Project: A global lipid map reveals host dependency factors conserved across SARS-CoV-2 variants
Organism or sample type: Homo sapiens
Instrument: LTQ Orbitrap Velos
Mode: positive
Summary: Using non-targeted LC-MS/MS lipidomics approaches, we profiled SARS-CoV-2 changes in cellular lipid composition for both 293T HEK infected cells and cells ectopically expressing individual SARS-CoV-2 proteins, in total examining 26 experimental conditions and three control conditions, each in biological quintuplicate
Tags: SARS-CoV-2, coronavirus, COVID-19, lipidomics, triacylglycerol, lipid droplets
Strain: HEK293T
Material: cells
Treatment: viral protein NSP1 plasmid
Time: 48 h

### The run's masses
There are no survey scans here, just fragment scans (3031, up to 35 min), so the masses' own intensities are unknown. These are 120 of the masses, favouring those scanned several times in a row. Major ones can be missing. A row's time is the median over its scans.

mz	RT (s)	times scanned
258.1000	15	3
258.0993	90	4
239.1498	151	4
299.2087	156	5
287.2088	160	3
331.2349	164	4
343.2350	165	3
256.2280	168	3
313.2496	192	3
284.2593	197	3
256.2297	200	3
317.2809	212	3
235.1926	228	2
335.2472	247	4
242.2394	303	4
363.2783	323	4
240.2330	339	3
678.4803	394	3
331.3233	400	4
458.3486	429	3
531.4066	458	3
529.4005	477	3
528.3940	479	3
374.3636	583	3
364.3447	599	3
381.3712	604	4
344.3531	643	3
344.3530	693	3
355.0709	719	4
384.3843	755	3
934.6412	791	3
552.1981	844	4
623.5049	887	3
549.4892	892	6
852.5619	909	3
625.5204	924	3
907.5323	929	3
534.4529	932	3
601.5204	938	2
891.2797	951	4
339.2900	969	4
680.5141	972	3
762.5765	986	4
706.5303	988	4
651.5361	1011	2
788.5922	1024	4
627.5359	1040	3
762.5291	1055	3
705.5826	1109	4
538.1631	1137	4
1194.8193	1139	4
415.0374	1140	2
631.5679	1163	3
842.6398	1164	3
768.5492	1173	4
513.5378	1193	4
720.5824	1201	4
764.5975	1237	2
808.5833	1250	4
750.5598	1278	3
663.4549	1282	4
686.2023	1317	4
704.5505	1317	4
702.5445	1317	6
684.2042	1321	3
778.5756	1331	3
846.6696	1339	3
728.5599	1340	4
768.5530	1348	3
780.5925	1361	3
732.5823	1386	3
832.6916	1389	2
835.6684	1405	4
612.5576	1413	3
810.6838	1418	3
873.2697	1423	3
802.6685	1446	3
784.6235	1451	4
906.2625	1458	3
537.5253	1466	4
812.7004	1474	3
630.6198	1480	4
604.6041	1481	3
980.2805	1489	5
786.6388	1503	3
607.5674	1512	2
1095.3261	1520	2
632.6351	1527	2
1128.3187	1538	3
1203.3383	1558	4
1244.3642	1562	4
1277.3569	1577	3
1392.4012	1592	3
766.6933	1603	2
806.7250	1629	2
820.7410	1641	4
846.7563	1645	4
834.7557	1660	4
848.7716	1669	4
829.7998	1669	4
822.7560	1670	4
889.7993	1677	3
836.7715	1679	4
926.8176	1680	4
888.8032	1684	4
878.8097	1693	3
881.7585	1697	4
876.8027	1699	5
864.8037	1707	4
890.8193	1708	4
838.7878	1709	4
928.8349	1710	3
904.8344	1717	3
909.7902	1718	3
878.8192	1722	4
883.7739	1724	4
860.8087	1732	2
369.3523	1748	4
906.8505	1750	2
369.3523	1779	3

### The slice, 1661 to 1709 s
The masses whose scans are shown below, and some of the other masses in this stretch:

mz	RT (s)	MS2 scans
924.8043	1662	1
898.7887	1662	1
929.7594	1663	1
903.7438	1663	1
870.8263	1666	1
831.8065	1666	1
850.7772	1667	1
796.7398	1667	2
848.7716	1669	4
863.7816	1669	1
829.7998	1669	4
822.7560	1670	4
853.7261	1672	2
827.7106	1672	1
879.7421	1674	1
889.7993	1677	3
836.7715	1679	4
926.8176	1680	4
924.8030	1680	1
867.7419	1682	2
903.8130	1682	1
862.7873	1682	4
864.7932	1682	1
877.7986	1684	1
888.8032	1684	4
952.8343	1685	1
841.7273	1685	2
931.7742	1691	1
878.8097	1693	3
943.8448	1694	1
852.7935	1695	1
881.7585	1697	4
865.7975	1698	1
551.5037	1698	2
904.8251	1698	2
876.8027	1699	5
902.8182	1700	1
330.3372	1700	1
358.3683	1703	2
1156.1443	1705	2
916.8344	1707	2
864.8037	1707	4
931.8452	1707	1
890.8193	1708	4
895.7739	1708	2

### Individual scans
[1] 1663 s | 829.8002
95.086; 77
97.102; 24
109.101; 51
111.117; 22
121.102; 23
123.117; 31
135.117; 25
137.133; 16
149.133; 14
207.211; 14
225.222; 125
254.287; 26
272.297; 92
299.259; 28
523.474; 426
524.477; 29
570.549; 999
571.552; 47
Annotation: By mass alone: 109.101 C8H13+, 95.086 C7H11+. Formula: undetermined. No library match.

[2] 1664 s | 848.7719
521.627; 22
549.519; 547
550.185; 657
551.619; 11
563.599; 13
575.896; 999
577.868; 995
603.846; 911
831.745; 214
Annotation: Ion formula probably C53H102NO6+. A better scan would help confirm this. Much of the strong signal is not assigned to this ion.

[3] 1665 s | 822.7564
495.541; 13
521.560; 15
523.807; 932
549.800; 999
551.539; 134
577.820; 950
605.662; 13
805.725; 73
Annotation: Ion formula probably C51H100NO6+. A better scan would help confirm this. Much of the strong signal is not assigned to this ion.

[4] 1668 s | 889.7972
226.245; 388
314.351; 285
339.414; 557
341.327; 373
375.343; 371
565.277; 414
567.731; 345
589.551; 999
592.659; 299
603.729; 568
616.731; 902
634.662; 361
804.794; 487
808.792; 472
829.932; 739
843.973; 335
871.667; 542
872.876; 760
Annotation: Ion formula probably C55H105N2O6+. Another ion of the same compound would help confirm this.

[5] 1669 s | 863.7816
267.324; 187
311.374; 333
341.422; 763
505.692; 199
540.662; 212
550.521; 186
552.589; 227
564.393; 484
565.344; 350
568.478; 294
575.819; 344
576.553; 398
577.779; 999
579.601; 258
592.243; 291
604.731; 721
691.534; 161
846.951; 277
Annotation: Ion formula probably C53H103N2O6+. Another ion of the same compound would help confirm this. Much of the strong signal is not assigned to this ion.

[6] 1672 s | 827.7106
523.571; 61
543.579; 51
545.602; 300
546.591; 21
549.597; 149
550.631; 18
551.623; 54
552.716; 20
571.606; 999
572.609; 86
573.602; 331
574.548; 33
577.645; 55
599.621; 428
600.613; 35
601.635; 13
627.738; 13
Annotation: Ion formula probably C51H96NaO6+. A better scan would help confirm this.

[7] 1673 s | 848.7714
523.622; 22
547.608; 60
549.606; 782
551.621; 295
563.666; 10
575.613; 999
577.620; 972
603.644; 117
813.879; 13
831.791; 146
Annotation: Ion formula C53H102NO6+; adduct and structure open. A better scan would help confirm this.

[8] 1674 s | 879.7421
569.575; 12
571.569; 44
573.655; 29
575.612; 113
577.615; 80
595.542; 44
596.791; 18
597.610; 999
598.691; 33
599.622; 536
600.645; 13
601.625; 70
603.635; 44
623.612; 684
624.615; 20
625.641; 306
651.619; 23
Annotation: Ion formula C55H100NaO6+; adduct and structure open. A better scan would help confirm this.

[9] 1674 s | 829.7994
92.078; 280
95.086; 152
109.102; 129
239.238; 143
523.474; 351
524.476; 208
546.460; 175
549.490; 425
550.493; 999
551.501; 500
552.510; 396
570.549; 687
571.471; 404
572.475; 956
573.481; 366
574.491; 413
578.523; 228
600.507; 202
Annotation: By mass alone: 109.102 C8H13+, 95.086 C7H11+. Formula: undetermined. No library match.

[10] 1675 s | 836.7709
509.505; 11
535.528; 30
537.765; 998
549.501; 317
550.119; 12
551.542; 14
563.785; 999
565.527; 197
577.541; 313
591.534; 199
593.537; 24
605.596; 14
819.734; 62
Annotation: Ion formula probably C52H102NO6+. Much of the strong signal is not assigned to this ion.

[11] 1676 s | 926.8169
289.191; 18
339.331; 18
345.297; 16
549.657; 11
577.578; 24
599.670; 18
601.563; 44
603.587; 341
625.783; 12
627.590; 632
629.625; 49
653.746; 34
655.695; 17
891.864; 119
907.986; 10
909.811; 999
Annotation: Ion formula C59H108NO6+; adduct and structure open. A better scan would help confirm this.

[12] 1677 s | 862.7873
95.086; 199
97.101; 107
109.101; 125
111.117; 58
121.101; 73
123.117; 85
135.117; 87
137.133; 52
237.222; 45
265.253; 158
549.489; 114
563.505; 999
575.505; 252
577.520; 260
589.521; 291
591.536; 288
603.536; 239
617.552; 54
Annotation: [M+NH4]+ of TG 51:2, C54H100O6 (rule-based lipid annotation).
Peaks: m/z 95.086 C7H11+ | m/z 97.101 C7H13+ | m/z 109.101 C8H13+ | m/z 111.117 C8H15+ | m/z 121.101 C9H13+ | m/z 123.117 C9H15+ | m/z 135.117 C10H15+ | m/z 137.133 C10H17+ | m/z 237.222 C16H29O+ | m/z 265.253 C18H33O+ | m/z 549.489 C35H65O4+ | m/z 563.505 C36H67O4+ | m/z 575.505 C37H67O4+ | m/z 577.520 C37H69O4+ | m/z 589.521 C38H69O4+ | m/z 591.536 C38H71O4+ | m/z 603.536 C39H71O4+ | m/z 617.552 C40H73O4+

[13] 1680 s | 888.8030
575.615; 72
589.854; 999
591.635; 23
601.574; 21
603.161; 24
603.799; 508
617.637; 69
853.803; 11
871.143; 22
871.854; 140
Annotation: Ion formula probably C56H106NO6+. Much of the strong signal is not assigned to this ion.

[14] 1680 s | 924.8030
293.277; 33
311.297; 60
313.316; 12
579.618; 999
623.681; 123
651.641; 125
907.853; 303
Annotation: Ion formula probably C59H106NO6+.

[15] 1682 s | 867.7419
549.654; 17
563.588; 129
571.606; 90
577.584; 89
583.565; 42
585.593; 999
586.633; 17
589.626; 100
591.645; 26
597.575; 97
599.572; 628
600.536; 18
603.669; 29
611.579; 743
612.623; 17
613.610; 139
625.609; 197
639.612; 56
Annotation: Comes out with scan 12, and together they fit one molecule, C54H100O6, as [M+NH4]+ there and [M+Na]+ here. The ion is then C54H100NaO6+.

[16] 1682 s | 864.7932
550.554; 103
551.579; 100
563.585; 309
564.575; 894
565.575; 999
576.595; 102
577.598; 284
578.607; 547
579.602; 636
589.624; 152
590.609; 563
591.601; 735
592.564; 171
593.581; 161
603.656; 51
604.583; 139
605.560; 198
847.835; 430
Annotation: Ion formula probably C54H104NO6+. What was isolated is the M+2 isotope of that ion.

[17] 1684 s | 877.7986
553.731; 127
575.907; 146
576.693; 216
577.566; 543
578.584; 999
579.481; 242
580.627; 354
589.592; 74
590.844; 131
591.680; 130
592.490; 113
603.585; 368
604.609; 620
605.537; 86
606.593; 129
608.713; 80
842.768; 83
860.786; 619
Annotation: Ion formula probably C54H105N2O6+. Another ion of the same compound would help confirm this.

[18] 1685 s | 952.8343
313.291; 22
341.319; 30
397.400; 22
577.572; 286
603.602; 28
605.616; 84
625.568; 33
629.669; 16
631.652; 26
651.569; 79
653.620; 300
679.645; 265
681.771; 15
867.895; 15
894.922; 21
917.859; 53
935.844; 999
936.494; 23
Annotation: Ion formula C61H110NO6+; adduct and structure open. A better scan would help confirm this. Much of the strong signal is not assigned to this ion.

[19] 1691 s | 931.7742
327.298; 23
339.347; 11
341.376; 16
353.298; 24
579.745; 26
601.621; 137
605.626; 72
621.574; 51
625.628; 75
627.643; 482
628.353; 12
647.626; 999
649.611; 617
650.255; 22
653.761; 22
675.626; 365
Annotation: Ion formula C59H104NaO6+; adduct and structure open. A better scan would help confirm this. Estimated probability 0.95.
Peaks: m/z 605.626 C41H81O2+ | m/z 649.611 C40H82NaO4+ | m/z 675.626 C42H84NaO4+

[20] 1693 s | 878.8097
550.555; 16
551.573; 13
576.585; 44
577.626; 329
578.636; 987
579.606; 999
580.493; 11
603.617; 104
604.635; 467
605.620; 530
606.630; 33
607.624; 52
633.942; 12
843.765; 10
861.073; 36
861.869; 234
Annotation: Ion formula probably C55H106NO6+. What was isolated is the M+2 isotope of that ion.

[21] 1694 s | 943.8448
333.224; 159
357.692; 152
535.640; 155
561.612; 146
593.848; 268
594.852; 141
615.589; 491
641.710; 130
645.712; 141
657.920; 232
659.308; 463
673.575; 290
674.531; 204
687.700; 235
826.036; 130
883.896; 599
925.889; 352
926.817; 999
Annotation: Ion formula probably C59H111N2O6+. Another ion of the same compound would help confirm this.

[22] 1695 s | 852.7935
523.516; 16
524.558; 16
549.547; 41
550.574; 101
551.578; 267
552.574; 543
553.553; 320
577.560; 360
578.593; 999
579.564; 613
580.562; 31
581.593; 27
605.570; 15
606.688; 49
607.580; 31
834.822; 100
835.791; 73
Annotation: Ion formula probably C53H104NO6+. What was isolated is the M+2 isotope of that ion.

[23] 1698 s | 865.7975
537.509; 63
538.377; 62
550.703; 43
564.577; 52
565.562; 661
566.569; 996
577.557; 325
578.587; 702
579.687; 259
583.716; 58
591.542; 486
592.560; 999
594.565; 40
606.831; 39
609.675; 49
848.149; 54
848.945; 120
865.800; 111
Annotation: Ion formula probably C53H105N2O6+. A better scan would help confirm this.

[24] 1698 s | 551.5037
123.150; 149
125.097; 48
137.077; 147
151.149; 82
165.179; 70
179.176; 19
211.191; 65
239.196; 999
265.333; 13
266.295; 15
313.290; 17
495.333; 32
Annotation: Ion formula probably C35H67O4+. A better scan would help confirm this. Much of the strong signal is not assigned to this ion.

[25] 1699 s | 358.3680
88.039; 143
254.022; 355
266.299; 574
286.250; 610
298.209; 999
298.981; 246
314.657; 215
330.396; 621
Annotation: Ion formula probably C22H48NO2+. A better scan would help confirm this. Much of the strong signal is not assigned to this ion.

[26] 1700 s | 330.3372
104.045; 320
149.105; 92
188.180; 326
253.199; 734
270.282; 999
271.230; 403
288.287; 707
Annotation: Ion formula probably C20H44NO2+. Much of the strong signal is not assigned to this ion.

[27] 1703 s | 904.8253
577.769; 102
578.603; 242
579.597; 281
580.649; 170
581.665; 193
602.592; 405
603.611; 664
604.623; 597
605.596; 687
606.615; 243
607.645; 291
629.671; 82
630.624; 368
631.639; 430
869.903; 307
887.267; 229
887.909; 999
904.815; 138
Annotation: Ion formula C57H108NO6+; adduct and structure open. What was isolated is the M+2 isotope of that ion.

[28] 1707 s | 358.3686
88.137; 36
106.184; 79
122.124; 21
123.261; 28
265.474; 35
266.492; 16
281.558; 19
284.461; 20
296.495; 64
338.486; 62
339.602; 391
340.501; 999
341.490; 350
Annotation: Ion formula C22H48NO2+; adduct and structure open. A better scan would help confirm this.

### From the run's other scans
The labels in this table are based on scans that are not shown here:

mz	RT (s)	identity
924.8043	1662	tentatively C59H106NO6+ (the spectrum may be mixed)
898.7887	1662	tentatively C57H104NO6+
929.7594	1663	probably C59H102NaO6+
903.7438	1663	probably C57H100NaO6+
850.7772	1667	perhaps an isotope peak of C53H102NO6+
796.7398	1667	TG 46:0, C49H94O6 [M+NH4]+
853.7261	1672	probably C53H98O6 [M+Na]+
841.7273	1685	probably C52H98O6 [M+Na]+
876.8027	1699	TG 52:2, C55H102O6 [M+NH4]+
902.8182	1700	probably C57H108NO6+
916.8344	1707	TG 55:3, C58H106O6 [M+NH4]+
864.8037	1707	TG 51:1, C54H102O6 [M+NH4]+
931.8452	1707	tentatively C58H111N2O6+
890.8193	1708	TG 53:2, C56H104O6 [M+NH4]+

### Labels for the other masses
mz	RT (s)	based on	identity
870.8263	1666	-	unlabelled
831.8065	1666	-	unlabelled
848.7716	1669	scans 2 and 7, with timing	probably [M+NH4]+ of the molecule that gives 853.7261 (C53H98O6)
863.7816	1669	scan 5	tentatively C53H103N2O6+ (the spectrum may be mixed)
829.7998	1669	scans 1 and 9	unlabelled
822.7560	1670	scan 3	tentatively C51H100NO6+ (the spectrum may be mixed)
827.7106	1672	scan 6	tentatively C51H96NaO6+
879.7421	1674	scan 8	probably C55H100NaO6+
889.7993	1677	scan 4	tentatively C55H105N2O6+
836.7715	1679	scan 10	tentatively C52H102NO6+ (the spectrum may be mixed)
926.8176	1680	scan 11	probably C59H108NO6+
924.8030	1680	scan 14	tentatively C59H106NO6+
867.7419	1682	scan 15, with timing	probably [M+Na]+ of the molecule that gives 862.7873 (TG 51:2)
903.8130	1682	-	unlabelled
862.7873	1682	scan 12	TG 51:2, C54H100O6 [M+NH4]+
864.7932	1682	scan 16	perhaps an isotope peak of C54H104NO6+
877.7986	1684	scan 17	tentatively C54H105N2O6+
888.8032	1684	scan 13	tentatively C56H106NO6+ (the spectrum may be mixed)
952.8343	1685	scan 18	probably C61H110NO6+ (the spectrum may be mixed)
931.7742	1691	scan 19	probably C59H104NaO6+
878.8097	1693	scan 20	perhaps an isotope peak of C55H106NO6+
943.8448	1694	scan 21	tentatively C59H111N2O6+
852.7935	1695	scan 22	perhaps an isotope peak of C53H104NO6+
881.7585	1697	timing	probably [M+Na]+ of the molecule that gives 876.8027 (TG 52:2)
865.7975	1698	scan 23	tentatively C53H105N2O6+
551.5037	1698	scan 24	tentatively C35H67O4+ (the spectrum may be mixed)
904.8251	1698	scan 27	perhaps an isotope peak of C57H108NO6+
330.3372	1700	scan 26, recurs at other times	tentatively C20H44NO2+ (the spectrum may be mixed) (perhaps background, or a peak's tail)
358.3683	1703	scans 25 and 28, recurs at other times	tentatively C22H48NO2+ (the spectrum may be mixed) (perhaps background, or a peak's tail)
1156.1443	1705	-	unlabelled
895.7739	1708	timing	probably [M+Na]+ of the molecule that gives 890.8193 (TG 53:2)

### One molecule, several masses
- At 1672 s, 2 masses probably come from one molecule, C53H98O6: 853.7261 [M+Na]+ and 848.7716 [M+NH4]+.
- At 1682 s, 2 masses probably come from one molecule, TG 51:2 (C54H100O6): 862.7873 [M+NH4]+ and 867.7419 [M+Na]+.
- At 1699 s, 2 masses probably come from one molecule, TG 52:2 (C55H102O6): 876.8027 [M+NH4]+ and 881.7585 [M+Na]+.
- At 1708 s, 2 masses probably come from one molecule, TG 53:2 (C56H104O6): 890.8193 [M+NH4]+ and 895.7739 [M+Na]+.